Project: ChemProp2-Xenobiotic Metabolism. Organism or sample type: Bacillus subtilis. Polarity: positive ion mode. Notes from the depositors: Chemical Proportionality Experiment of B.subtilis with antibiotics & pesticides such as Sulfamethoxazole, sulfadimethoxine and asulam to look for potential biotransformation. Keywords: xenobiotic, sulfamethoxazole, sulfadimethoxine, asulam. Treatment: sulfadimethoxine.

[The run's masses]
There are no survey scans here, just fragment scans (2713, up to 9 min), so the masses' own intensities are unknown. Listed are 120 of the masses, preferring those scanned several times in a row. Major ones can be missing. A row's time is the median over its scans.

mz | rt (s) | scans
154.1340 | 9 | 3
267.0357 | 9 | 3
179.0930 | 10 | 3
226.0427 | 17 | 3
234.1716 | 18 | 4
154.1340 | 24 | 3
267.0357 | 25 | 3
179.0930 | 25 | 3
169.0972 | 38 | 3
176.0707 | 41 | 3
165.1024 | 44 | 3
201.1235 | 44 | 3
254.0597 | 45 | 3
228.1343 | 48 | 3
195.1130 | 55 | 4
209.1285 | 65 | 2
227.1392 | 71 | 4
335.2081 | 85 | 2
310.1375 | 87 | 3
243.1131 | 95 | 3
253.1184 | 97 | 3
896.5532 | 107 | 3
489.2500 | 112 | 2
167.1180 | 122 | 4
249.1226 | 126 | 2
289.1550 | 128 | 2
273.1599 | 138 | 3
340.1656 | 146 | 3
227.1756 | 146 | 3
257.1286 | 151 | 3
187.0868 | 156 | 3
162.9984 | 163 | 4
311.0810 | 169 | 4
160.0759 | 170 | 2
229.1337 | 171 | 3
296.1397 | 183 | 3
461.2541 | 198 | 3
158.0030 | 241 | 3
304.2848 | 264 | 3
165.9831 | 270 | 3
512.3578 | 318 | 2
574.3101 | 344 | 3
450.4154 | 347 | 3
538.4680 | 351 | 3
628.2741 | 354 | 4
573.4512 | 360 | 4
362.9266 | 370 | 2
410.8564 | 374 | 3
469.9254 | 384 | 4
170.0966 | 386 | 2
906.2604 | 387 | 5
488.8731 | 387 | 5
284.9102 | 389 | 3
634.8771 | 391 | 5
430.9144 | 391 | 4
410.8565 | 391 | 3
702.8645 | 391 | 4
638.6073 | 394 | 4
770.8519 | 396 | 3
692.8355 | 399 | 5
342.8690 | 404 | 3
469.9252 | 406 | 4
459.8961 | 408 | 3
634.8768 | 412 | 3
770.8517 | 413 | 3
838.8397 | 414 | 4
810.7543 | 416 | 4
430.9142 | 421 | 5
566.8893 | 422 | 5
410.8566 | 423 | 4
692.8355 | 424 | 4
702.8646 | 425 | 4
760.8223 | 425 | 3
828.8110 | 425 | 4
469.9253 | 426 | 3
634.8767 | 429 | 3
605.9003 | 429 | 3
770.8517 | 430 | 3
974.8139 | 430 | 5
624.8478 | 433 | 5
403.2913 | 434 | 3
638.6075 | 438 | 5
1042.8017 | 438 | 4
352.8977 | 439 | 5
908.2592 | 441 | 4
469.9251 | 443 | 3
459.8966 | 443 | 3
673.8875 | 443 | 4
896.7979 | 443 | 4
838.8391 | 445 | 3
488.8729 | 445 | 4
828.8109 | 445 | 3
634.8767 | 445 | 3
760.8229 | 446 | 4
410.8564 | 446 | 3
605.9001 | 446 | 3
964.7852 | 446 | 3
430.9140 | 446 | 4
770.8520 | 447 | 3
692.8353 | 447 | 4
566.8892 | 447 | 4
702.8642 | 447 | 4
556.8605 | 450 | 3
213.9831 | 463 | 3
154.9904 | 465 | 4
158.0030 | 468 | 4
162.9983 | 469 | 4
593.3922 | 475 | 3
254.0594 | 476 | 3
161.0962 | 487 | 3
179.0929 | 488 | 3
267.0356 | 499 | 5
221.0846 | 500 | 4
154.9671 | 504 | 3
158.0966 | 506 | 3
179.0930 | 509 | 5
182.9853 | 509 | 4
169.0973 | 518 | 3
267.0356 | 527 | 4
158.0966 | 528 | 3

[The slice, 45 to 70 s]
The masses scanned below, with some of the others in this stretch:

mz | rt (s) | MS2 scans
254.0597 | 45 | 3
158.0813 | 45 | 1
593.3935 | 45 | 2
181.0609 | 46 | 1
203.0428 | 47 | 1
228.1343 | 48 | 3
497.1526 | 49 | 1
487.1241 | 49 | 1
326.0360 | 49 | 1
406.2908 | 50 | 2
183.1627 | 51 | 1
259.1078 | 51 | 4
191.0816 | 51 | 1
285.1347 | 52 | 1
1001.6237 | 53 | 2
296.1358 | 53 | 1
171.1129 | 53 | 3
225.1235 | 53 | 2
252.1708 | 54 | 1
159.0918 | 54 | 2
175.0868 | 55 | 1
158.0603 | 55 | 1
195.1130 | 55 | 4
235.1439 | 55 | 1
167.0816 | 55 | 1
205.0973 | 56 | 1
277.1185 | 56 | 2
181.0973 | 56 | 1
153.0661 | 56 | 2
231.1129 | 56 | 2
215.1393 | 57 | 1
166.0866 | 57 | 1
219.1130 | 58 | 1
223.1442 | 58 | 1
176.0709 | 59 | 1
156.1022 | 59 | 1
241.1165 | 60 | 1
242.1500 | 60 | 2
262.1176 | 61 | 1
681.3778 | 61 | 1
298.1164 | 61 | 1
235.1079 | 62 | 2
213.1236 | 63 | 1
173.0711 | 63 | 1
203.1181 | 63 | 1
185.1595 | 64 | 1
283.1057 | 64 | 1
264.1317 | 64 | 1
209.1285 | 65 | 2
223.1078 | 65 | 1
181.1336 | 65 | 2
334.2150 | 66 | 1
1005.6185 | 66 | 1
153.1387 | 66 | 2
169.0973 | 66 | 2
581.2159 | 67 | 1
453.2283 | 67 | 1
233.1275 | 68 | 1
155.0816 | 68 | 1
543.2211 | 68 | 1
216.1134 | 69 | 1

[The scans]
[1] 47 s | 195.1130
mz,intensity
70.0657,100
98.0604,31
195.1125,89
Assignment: Tentatively O=C1C2CCCN2C(=O)C2CCCN12 or a related isomer (C10H14N2O2, [M+H]+).
Annotated peaks: 70.0657: C4H8N+ (C6H7NO2 lost); 98.0604: C5H8NO+ (C5H7NO lost); 195.1125: C10H15N2O2+ precursor

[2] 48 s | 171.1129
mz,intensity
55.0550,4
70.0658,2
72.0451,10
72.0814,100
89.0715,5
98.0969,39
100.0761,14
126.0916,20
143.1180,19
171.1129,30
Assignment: Ion C8H15N2O2+, likely [M+H]+ of C8H14N2O2; structure open. Class: Carboxylic acids and derivatives.
Chance of each structure for C8H14N2O2 [M+H]+: 42% 2-methyl-5-propan-2-yl-2,5-dihydropyrazine-3,6-diol, CC1N=C(O)C(C(C)C)N=C1O; 7% 3-methyl-6-propylpiperazine-2,5-dione, CCCC1NC(=O)C(C)NC1=O; 3% 2-(2-hydroxyethyl)-4-propyl-1,4-dihydroimidazol-5-one, CCCC1N=C(CCO)NC1=O; 48% something else
Annotated peaks: 55.0550: C4H7+ (C4H8N2O2 lost); 72.0451: C3H6NO+ (C5H9NO lost); 72.0814: C4H10N+ (C4H5NO2 lost); 89.0715: C3H9N2O+ (C5H6O lost); 98.0969: C6H12N+ (C2H3NO2 lost); 100.0761: C5H10NO+ (C3H5NO lost); 126.0916: C7H12NO+ (CH3NO lost); 143.1180: C7H15N2O+ (CO lost); 171.1129: C8H15N2O2+ precursor

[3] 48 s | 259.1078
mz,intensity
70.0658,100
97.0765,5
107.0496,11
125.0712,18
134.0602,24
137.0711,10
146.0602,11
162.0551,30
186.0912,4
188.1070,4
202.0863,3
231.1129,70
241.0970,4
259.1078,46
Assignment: Ion C14H15N2O3+, likely [M+H]+ of C14H14N2O3; structure open.
Chance of each structure for C14H14N2O3 [M+H]+: 13% O=C1NC(=Cc2ccc(O)cc2)C(=O)N2CCCC12 (in silico); 3% O=C1C(=Cc2ccccc2)NC(=O)C2(O)CCCN12; 84% something else
Annotated peaks: 70.0658: C4H8N+ (C10H7NO3 lost); 97.0765: C5H9N2+ (C9H6O3 lost); 107.0496: C7H7O+ (C7H8N2O2 lost); 125.0712: C6H9N2O+ (C8H6O2 lost); 134.0602: C8H8NO+ (C6H7NO2 lost); 137.0711: C7H9N2O+ (C7H6O2 lost); 146.0602: C9H8NO+ (C5H7NO2 lost); 162.0551: C9H8NO2+ (C5H7NO lost); 231.1129: C13H15N2O2+ (CO lost); 259.1078: C14H15N2O3+ precursor

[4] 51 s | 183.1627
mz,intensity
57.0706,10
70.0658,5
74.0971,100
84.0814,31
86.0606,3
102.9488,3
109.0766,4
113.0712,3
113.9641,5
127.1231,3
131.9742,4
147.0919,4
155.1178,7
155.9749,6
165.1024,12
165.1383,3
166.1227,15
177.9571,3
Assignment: Low-mass fragments fit 84.0814 C5H10N+.

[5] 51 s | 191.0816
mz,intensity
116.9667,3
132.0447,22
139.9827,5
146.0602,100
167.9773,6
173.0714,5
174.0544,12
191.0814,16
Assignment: Ion formula C10H11N2O2+; adduct and structure open.
Chance of each structure for C10H10N2O2 [M+H]+: 18% 2-(2-hydroxy-3H-indol-3-yl)acetamide, NC(=O)CC1C(O)=Nc2ccccc21; 5% 2-hydroxy-3,4-dihydroquinoline-4-carboxamide, NC(=O)C1CC(O)=Nc2ccccc21; 77% something else
Annotated peaks: 132.0447: C8H6NO+ (C2H5NO lost); 146.0602: C9H8NO+ (CH3NO lost); 173.0714: C10H9N2O+ (H2O lost); 174.0544: C10H8NO2+ (NH3 lost); 191.0814: C10H11N2O2+ precursor

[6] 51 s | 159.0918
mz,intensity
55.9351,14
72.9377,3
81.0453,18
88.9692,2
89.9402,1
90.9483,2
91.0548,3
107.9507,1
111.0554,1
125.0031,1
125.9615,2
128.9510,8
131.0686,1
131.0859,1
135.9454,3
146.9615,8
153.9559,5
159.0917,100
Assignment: Ion formula probably C10H11N2+.

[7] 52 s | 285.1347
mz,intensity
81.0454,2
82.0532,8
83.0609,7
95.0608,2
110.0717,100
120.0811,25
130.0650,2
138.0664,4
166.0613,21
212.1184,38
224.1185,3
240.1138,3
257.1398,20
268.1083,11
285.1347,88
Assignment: [M+H]+ of C15H16N4O2; probably CYCLO(-HIS-PHE), O=C1NC(Cc2cnc[nH]2)C(=O)NC1Cc1ccccc1 or a near isomer. Class: Carboxylic acids and derivatives.
Annotated peaks: 83.0609: C4H7N2+; 110.0717: C5H8N3+ (C10H9NO2 lost); 120.0811: C8H10N+ (C7H7N3O2 lost); 138.0664: C6H8N3O+ (C9H9NO lost); 166.0613: C7H8N3O2+ (C8H9N lost); 212.1184: C13H14N3+ (C2H3NO2 lost); 257.1398: C14H17N4O+ (CO lost); 268.1083: C15H14N3O2+ (NH3 lost); 285.1347: C15H17N4O2+ precursor

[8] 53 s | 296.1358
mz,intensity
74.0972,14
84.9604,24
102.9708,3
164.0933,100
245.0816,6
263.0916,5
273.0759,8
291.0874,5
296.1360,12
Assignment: Ion C12H18N5O4+, likely [M+H]+ of C12H17N5O4; structure open.
Chance of each structure for C12H17N5O4 [M+H]+: 22% N6,N6-Dimethyladenosine, CN(C)c1ncnc2c1ncn2C1OC(CO)C(O)C1O; 4% n6-ethyladenosine, CCNc1ncnc2c1ncn2C1OC(CO)C(O)C1O; 74% something else
Annotated peaks: 74.0972: C4H12N+; 164.0933: C7H10N5+ (C5H8O4 lost); 296.1360: C12H18N5O4+ precursor

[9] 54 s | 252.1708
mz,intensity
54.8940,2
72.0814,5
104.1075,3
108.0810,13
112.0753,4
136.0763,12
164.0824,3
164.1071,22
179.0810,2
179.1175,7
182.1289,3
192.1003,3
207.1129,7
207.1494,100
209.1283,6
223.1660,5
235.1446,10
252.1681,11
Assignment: Ion formula C13H22N3O2+; adduct and structure open. This ion alone may not settle the call.
Annotated peaks: 72.0814: C4H10N+ (C9H12N2O2 lost); 108.0810: C7H10N+ (C6H12N2O2 lost); 136.0763: C8H10NO+ (C5H12N2O lost); 164.1071: C10H14NO+ (C3H8N2O lost); 179.1175: C10H15N2O+ (C3H7NO lost); 207.1129: C11H15N2O2+ (C2H7N lost); 207.1494: C12H19N2O+ (CH3NO lost); 209.1283: C11H17N2O2+ (C2H5N lost); 235.1446: C13H19N2O2+ (NH3 lost)

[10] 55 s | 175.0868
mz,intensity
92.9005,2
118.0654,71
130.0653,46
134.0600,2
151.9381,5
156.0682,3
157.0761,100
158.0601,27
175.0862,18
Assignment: Ion C10H11N2O+, likely [M+H]+ of C10H10N2O; structure open.
Chance of each structure for C10H10N2O [M+H]+: 33% 2-amino-1-(1H-indol-3-yl)ethanone, NCC(=O)c1c[nH]c2ccccc12; 67% something else
Annotated peaks: 118.0654: C8H8N+ (C2H3NO lost); 130.0653: C9H8N+ (CH3NO lost); 157.0761: C10H9N2+ (H2O lost); 158.0601: C10H8NO+ (NH3 lost); 175.0862: C10H11N2O+ precursor

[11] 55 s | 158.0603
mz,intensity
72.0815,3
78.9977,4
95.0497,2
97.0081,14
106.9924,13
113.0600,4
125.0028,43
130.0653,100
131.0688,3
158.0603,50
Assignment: Elutes with scan 10, and together they fit one molecule, C10H10N2O, as [M+H]+ there and [M+H-NH3]+ here. Going by this scan only: Tentatively Indole-3-acetic acid, O=C(O)Cc1c[nH]c2ccccc12 (C10H9NO2, [M+H-H2O]+).
Chance of each structure for C10H9NO2 [M+H-H2O]+: 51% Indole-3-acetic acid, O=C(O)Cc1c[nH]c2ccccc12; 49% something else
Annotated peaks: 130.0653: C9H8N+ (CO lost); 158.0603: C10H8NO+ precursor

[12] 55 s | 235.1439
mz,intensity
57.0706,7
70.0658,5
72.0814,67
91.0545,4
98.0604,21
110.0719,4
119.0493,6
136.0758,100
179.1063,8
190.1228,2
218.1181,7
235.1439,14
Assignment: Tentatively 2-amino-3-(4-hydroxyphenyl)-1-pyrrolidin-1-ylpropan-1-one, NC(Cc1ccc(O)cc1)C(=O)N1CCCC1 (C13H18N2O2, [M+H]+). Class: Carboxylic acids and derivatives.
Chance of each structure for C13H18N2O2 [M+H]+: 50% 2-amino-3-(4-hydroxyphenyl)-1-pyrrolidin-1-ylpropan-1-one, NC(Cc1ccc(O)cc1)C(=O)N1CCCC1; 50% something else
Annotated peaks: 57.0706: C4H9+ (C9H10N2O2 lost); 70.0658: C4H8N+ (C9H11NO2 lost); 72.0814: C4H10N+ (C9H9NO2 lost); 98.0604: C5H8NO+ (C8H11NO lost); 119.0493: C8H7O+ (C5H12N2O lost); 136.0758: C8H10NO+ (C5H9NO lost); 179.1063: C11H15O2+ (C2H4N2 lost); 218.1181: C13H16NO2+ (NH3 lost); 235.1439: C13H19N2O2+ precursor

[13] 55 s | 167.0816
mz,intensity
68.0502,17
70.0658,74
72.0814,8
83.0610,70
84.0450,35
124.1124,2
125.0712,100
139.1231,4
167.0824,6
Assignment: Ion formula C8H11N2O2+; adduct and structure open.
Annotated peaks: 68.0502: C4H6N+ (C4H5NO2 lost); 70.0658: C4H8N+ (C4H3NO2 lost); 83.0610: C4H7N2+ (C4H4O2 lost); 84.0450: C4H6NO+ (C4H5NO lost); 125.0712: C6H9N2O+ (C2H2O lost); 167.0824: C8H11N2O2+ precursor

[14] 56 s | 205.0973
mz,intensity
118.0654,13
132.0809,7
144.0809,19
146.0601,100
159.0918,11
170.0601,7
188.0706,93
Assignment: Tryptophan, C11H12N2O2, [M+H]+, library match (level 2). SMILES NC(Cc1c[nH]c2ccccc12)C(=O)O Could also be O=C(O)CNCc1c[nH]c2ccccc12.
Annotated peaks: 118.0654: C8H8N+ (C3H5NO2 lost); 132.0809: C9H10N+ (C2H3NO2 lost); 144.0809: C10H10N+ (CH3NO2 lost); 146.0601: C9H8NO+ (C2H5NO lost); 159.0918: C10H11N2+ (CH2O2 lost); 170.0601: C11H8NO+ (H2O + NH3 lost); 188.0706: C11H10NO2+ (NH3 lost)

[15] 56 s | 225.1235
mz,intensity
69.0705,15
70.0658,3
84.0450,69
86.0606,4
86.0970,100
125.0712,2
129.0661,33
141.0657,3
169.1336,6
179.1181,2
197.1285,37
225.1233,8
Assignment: Ion formula C11H17N2O3+; adduct and structure open. Class: Carboxylic acids and derivatives.
Annotated peaks: 69.0705: C5H9+ (C6H8N2O3 lost); 84.0450: C4H6NO+ (C7H11NO2 lost); 86.0606: C4H8NO+ (C7H9NO2 lost); 86.0970: C5H12N+ (C6H5NO3 lost); 129.0661: C5H9N2O2+ (C6H8O lost); 169.1336: C9H17N2O+ (C2O2 lost); 197.1285: C10H17N2O2+ (CO lost); 225.1233: C11H17N2O3+ precursor

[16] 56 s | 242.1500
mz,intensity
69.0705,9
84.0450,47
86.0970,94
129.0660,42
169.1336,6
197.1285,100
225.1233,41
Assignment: Tentatively CC(C)CC1NC(=O)C(CCC(N)=O)NC1=O or a related isomer (C11H19N3O3, [M+H]+). Class: Carboxylic acids and derivatives.
Annotated peaks: 69.0705: C5H9+ (C6H11N3O3 lost); 84.0450: C4H6NO+ (C7H14N2O2 lost); 86.0970: C5H12N+ (C6H8N2O3 lost); 129.0660: C5H9N2O2+ (C6H11NO lost); 169.1336: C9H17N2O+ (C2H3NO2 lost); 197.1285: C10H17N2O2+ (CH3NO lost); 225.1233: C11H17N2O3+ (NH3 lost)

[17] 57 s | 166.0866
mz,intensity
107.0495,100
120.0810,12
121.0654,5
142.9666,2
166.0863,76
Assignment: Ion C9H12NO2+, likely [M+H]+ of C9H11NO2; structure open.
Annotated peaks: 107.0495: C7H7O+ (C2H5NO lost); 120.0810: C8H10N+ (CH2O2 lost); 121.0654: C8H9O+ (CH3NO lost); 166.0863: C9H12NO2+ precursor

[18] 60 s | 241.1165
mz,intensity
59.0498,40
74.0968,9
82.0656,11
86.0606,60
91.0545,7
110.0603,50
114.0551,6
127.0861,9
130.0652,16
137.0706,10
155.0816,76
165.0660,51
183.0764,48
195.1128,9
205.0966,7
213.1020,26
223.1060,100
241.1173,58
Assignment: Candidate ion formulas, none certain: C9H18N2NaO4+ 0.13. Precursor loses H2O to 223.1060. Low-mass fragments fit 155.0816 C7H11N2O2+, 114.0551 C5H8NO2+, 86.0606 C4H8NO+, 82.0656 C5H8N+, 74.0968 C4H12N+.

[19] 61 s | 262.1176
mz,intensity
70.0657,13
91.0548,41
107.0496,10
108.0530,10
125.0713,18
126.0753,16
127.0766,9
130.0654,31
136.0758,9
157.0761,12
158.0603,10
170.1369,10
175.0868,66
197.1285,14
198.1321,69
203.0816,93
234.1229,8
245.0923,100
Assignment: Ion C13H16N3O3+, likely [M+H]+ of C13H15N3O3; structure open.
Annotated peaks: 70.0657: C4H8N+ (C9H8N2O3 lost); 91.0548: C7H7+ (C6H9N3O3 lost); 107.0496: C7H7O+ (C6H9N3O2 lost); 125.0713: C6H9N2O+ (C7H7NO2 lost); 130.0654: C9H8N+ (C4H8N2O3 lost); 136.0758: C8H10NO+ (C5H6N2O2 lost); 157.0761: C10H9N2+ (C3H7NO3 lost); 158.0603: C10H8NO+ (C3H8N2O2 lost); 175.0868: C10H11N2O+ (C3H5NO2 lost); 203.0816: C11H11N2O2+ (C2H5NO lost); 245.0923: C13H13N2O3+ (NH3 lost)

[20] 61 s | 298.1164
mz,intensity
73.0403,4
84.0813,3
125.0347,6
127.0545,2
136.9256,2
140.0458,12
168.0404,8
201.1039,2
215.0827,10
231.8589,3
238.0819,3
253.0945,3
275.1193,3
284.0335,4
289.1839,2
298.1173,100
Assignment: Ion formula C14H17N3NaO3+; adduct and structure open. This ion alone may not settle the call.
Annotated peaks: 73.0403: C2H5N2O+; 84.0813: C5H10N+; 125.0347: C5H5N2O2+ (C9H12NNaO lost); 127.0545: C10H7+ (C4H10N3NaO3 lost); 140.0458: C5H6N3O2+ (C9H11NaO lost); 168.0404: C6H6N3O3+ (C8H11Na lost); 215.0827: C12H11N2O2+ (C2H6NNaO lost); 253.0945: C13H14N2NaO2+ (CH3NO lost); 298.1173: C14H17N3NaO3+ precursor

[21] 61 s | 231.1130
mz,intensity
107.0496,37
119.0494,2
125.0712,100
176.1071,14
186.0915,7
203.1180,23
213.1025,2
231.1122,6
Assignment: Ion formula C13H15N2O2+; adduct and structure open.
Annotated peaks: 107.0496: C7H7O+ (C6H8N2O lost); 125.0712: C6H9N2O+ (C7H6O lost); 176.1071: C11H14NO+ (C2HNO lost); 186.0915: C12H12NO+ (CH3NO lost); 203.1180: C12H15N2O+ (CO lost); 231.1122: C13H15N2O2+ precursor

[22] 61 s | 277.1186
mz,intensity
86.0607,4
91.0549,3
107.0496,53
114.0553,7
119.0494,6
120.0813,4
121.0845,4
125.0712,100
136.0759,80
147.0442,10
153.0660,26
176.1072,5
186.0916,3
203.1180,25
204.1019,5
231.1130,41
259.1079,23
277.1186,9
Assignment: Ion C14H17N2O4+, likely [M+H]+ of C14H16N2O4; structure open. Class: Carboxylic acids and derivatives.
Annotated peaks: 86.0607: C4H8NO+ (C10H9NO3 lost); 107.0496: C7H7O+ (C7H10N2O3 lost); 114.0553: C5H8NO2+ (C9H9NO2 lost); 119.0494: C8H7O+ (C6H10N2O3 lost); 125.0712: C6H9N2O+ (C8H8O3 lost); 136.0759: C8H10NO+ (C6H7NO3 lost); 147.0442: C9H7O2+ (C5H10N2O2 lost); 153.0660: C7H9N2O2+ (C7H8O2 lost); 176.1072: C11H14NO+ (C3H3NO3 lost); 203.1180: C12H15N2O+ (C2H2O3 lost); 204.1019: C12H14NO2+ (C2H3NO2 lost); 231.1130: C13H15N2O2+ (CH2O2 lost); 259.1079: C14H15N2O3+ (H2O lost); 277.1186: C14H17N2O4+ precursor

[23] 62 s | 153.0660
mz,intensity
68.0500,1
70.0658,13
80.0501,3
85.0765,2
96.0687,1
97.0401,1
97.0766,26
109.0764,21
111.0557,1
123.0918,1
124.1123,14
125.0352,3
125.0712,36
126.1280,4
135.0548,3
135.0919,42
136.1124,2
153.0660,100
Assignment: Ion formula C7H9N2O2+; adduct and structure open.
Annotated peaks: 70.0658: C4H8N+ (C3HNO2 lost); 80.0501: C5H6N+ (C2H3NO2 lost); 97.0766: C5H9N2+ (C2O2 lost); 109.0764: C6H9N2+ (CO2 lost); 125.0352: C5H5N2O2+ (C2H4 lost); 125.0712: C6H9N2O+ (CO lost); 135.0548: C7H7N2O+ (H2O lost); 153.0660: C7H9N2O2+ precursor

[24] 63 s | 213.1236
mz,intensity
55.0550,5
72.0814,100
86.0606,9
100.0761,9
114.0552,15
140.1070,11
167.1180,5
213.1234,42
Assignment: Ion C10H17N2O3+, likely [M+H]+ of C10H16N2O3; structure open. Class: Carboxylic acids and derivatives.
Chance of each structure for C10H16N2O3 [M+H]+: 18% CC(C)C1NC(=O)C2C(O)CCN2C1=O; 11% staphyloamide B, CC(C)C1NC(=O)C2(O)CCCN2C1=O; 10% CC(C)C1NC(=O)C2CC(O)CN2C1=O; 61% something else
Annotated peaks: 55.0550: C4H7+ (C6H10N2O3 lost); 72.0814: C4H10N+ (C6H7NO3 lost); 86.0606: C4H8NO+ (C6H9NO2 lost); 100.0761: C5H10NO+ (C5H7NO2 lost); 114.0552: C5H8NO2+ (C5H9NO lost); 140.1070: C8H14NO+ (C2H3NO2 lost); 167.1180: C9H15N2O+ (CH2O2 lost); 213.1234: C10H17N2O3+ precursor

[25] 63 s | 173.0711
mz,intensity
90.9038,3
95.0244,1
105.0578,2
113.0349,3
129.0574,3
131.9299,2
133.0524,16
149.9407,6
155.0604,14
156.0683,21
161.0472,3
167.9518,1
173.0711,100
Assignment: Ion C10H9N2O+, likely [M+H]+ of C10H8N2O; structure open.
Chance of each structure for C10H8N2O [M+H]+: 18% 4-quinolylaldoxime, ON=Cc1ccnc2ccccc12; 18% 1-oxido-2-phenylpyrazin-1-ium, [O-][n+]1ccncc1-c1ccccc1; 3% 1-oxido-3-phenylpyrazin-1-ium, [O-][n+]1ccnc(-c2ccccc2)c1; 61% something else
Annotated peaks: 105.0578: C7H7N+•; 129.0574: C9H7N+•; 133.0524: C8H7NO+•; 155.0604: C10H7N2+ (H2O lost); 156.0683: C10H8N2+•; 173.0711: C10H9N2O+ precursor

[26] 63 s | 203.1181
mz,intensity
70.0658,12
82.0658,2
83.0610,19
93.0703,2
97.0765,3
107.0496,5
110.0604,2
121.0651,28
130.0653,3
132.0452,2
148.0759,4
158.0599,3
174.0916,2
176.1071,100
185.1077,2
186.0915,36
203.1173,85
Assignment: Ion formula probably C12H15N2O+.
Annotated peaks: 70.0658: C4H8N+ (C8H7NO lost); 83.0610: C4H7N2+ (C8H8O lost); 107.0496: C7H7O+ (C5H8N2 lost); 121.0651: C8H9O+ (C4H6N2 lost); 148.0759: C9H10NO+ (C3H5N lost); 176.1071: C11H14NO+ (HCN lost); 186.0915: C12H12NO+ (NH3 lost); 203.1173: C12H15N2O+ precursor

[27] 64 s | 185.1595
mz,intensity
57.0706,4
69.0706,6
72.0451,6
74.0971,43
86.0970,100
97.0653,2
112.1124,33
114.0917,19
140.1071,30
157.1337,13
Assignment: Unassigned.

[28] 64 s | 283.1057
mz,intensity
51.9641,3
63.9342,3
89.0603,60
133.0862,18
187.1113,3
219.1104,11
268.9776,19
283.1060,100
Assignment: Tentatively cyclo(tyrosyl-prolyl), O=C1NC(Cc2ccc(O)cc2)C(=O)N2CCCC12 or a related isomer (C14H16N2O3, [M+Na]+).
Annotated peaks: 187.1113: C13H15O+ (CHN2NaO2 lost); 283.1060: C14H16N2NaO3+ precursor

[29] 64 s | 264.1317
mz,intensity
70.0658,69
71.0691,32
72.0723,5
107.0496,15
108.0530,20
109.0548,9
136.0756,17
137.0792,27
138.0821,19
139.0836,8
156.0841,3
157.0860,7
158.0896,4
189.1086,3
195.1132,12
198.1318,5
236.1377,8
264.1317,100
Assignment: Appears at about the same time as scan 16, and the two masses fit one molecule, C11H19N3O3, as [M+H]+ there and [M+Na]+ here. Tentatively CC(C)CC1NC(=O)C(CCC(N)=O)NC1=O or a related isomer (C11H19N3O3, [M+Na]+). Class: Carboxylic acids and derivatives. This ion alone may not settle the call.
Annotated peaks: 70.0658: C4H8N+ (C7H11N2NaO3 lost); 107.0496: C7H7O+ (C4H12N3NaO2 lost); 108.0530: C3H7N3Na+ (C8H12O3 lost); 136.0756: C8H10NO+ (C3H9N2NaO2 lost); 157.0860: C8H13O3+ (C3H6N3Na lost); 158.0896: C4H13N3NaO2+ (C7H6O lost); 195.1132: C10H15N2O2+ (CH4NNaO lost); 236.1377: C10H19N3NaO2+ (CO lost); 264.1317: C11H19N3NaO3+ precursor

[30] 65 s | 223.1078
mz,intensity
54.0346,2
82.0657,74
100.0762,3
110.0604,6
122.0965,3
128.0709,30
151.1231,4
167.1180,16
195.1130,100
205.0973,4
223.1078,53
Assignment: Ion C11H15N2O3+, likely [M+H]+ of C11H14N2O3; structure open.
Annotated peaks: 82.0657: C5H8N+ (C6H7NO3 lost); 110.0604: C6H8NO+ (C5H7NO2 lost); 128.0709: C6H10NO2+ (C5H5NO lost); 167.1180: C9H15N2O+ (C2O2 lost); 195.1130: C10H15N2O2+ (CO lost); 205.0973: C11H13N2O2+ (H2O lost); 223.1078: C11H15N2O3+ precursor

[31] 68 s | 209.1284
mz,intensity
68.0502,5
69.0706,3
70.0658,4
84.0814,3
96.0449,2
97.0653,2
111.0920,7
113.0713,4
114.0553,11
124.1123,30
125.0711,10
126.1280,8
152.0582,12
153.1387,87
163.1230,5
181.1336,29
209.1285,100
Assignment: Ion formula C11H17N2O2+; adduct and structure open.
Annotated peaks: 68.0502: C4H6N+ (C7H11NO2 lost); 70.0658: C4H8N+ (C7H9NO2 lost); 111.0920: C6H11N2+ (C5H6O2 lost); 113.0713: C5H9N2O+ (C6H8O lost); 114.0553: C5H8NO2+ (C6H9N lost); 124.1123: C8H14N+ (C3H3NO2 lost); 125.0711: C6H9N2O+ (C5H8O lost); 126.1280: C8H16N+ (C3HNO2 lost); 152.0582: C7H8N2O2+•; 153.1387: C9H17N2+ (C2O2 lost); 163.1230: C10H15N2+ (CH2O2 lost); 181.1336: C10H17N2O+ (CO lost); 209.1285: C11H17N2O2+ precursor

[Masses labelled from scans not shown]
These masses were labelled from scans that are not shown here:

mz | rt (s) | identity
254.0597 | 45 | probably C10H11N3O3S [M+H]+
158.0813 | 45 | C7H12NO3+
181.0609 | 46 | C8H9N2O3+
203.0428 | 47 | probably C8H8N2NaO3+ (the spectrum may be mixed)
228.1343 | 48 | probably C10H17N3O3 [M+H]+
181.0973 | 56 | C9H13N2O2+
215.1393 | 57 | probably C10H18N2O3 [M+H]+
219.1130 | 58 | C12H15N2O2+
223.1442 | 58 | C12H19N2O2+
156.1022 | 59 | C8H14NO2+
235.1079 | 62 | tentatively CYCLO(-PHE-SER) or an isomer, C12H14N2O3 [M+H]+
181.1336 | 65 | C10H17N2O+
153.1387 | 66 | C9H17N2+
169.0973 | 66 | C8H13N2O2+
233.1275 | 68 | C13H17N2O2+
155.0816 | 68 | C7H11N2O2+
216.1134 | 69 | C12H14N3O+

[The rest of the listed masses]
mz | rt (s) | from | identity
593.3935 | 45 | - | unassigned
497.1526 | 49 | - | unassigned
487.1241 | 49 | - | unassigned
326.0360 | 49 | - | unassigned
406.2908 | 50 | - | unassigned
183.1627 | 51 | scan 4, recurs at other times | unassigned (perhaps background, or a peak's tail)
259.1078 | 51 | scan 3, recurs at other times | probably C14H14N2O3 [M+H]+ (perhaps background, or a peak's tail)
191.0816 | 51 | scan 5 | C10H11N2O2+
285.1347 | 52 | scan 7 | likely CYCLO(-HIS-PHE) or an isomer, C15H16N4O2 [M+H]+
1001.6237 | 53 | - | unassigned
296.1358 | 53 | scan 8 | probably C12H17N5O4 [M+H]+
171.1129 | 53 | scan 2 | probably C8H14N2O2 [M+H]+
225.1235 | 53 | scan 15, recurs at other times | C11H17N2O3+ (perhaps background, or a peak's tail)
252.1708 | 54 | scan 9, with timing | probably [M+NH4]+ of the molecule that gives 235.1439 (C13H18N2O2)
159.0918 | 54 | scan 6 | tentatively C10H11N2+
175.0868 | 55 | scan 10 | probably C10H10N2O [M+H]+
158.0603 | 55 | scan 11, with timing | tentatively Indole-3-acetic acid, C10H9NO2 [M+H-H2O]+, though it may just be [M+H-NH3]+ of the molecule that gives 175.0868 (C10H10N2O)
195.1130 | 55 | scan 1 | tentatively O=C1C2CCCN2C(=O)C2CCCN12 or an isomer, C10H14N2O2 [M+H]+
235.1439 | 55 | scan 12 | tentatively 2-amino-3-(4-hydroxyphenyl)-1-pyrrolidin-1-ylpropan-1-one, C13H18N2O2 [M+H]+
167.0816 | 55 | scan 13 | C8H11N2O2+
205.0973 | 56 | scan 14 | putatively Tryptophan or an isomer, C11H12N2O2 [M+H]+
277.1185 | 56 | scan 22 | probably C14H16N2O4 [M+H]+
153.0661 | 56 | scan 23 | C7H9N2O2+
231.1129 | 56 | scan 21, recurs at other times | C13H15N2O2+ (perhaps background, or a peak's tail)
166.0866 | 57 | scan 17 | probably C9H11NO2 [M+H]+
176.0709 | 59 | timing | probably [M+H]+ of the molecule that gives 158.0603 (tentatively Indole-3-acetic acid)
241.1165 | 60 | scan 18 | unassigned
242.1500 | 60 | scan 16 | tentatively CC(C)CC1NC(=O)C(CCC(N)=O)NC1=O or an isomer, C11H19N3O3 [M+H]+
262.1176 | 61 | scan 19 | probably C13H15N3O3 [M+H]+
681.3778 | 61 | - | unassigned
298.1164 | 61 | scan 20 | probably C14H17N3NaO3+
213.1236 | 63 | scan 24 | probably C10H16N2O3 [M+H]+
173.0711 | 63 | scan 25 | probably C10H8N2O [M+H]+
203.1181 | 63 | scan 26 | tentatively C12H15N2O+
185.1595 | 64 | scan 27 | unassigned
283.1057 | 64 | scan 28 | tentatively cyclo(tyrosyl-prolyl) or an isomer, C14H16N2O3 [M+Na]+
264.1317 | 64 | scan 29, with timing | probably [M+Na]+ of the molecule that gives 242.1500 (tentatively CC(C)CC1NC(=O)C(CCC(N)=O)NC1=O or an isomer)
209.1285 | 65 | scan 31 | C11H17N2O2+
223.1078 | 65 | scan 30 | probably C11H14N2O3 [M+H]+
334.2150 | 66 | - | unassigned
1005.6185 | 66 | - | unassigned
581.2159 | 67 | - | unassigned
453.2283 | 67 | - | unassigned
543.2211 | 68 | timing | probably [2M+Na]+ of the molecule that gives 283.1057 (tentatively cyclo(tyrosyl-prolyl) or an isomer)

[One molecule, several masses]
- At 55 s, 2 masses probably come from one molecule, tentatively Indole-3-acetic acid (C10H9NO2): 158.0603 [M+H-H2O]+ and 176.0709 [M+H]+.
- At 55 s, 2 masses probably come from one molecule, tentatively 2-amino-3-(4-hydroxyphenyl)-1-pyrrolidin-1-ylpropan-1-one (C13H18N2O2): 235.1439 [M+H]+ and 252.1708 [M+NH4]+.
- At 60 s, 2 masses probably come from one molecule, tentatively CC(C)CC1NC(=O)C(CCC(N)=O)NC1=O or an isomer (C11H19N3O3): 242.1500 [M+H]+ and 264.1317 [M+Na]+.
- At 64 s, 2 masses probably come from one molecule, tentatively cyclo(tyrosyl-prolyl) or an isomer (C14H16N2O3): 283.1057 [M+Na]+ and 543.2211 [2M+Na]+.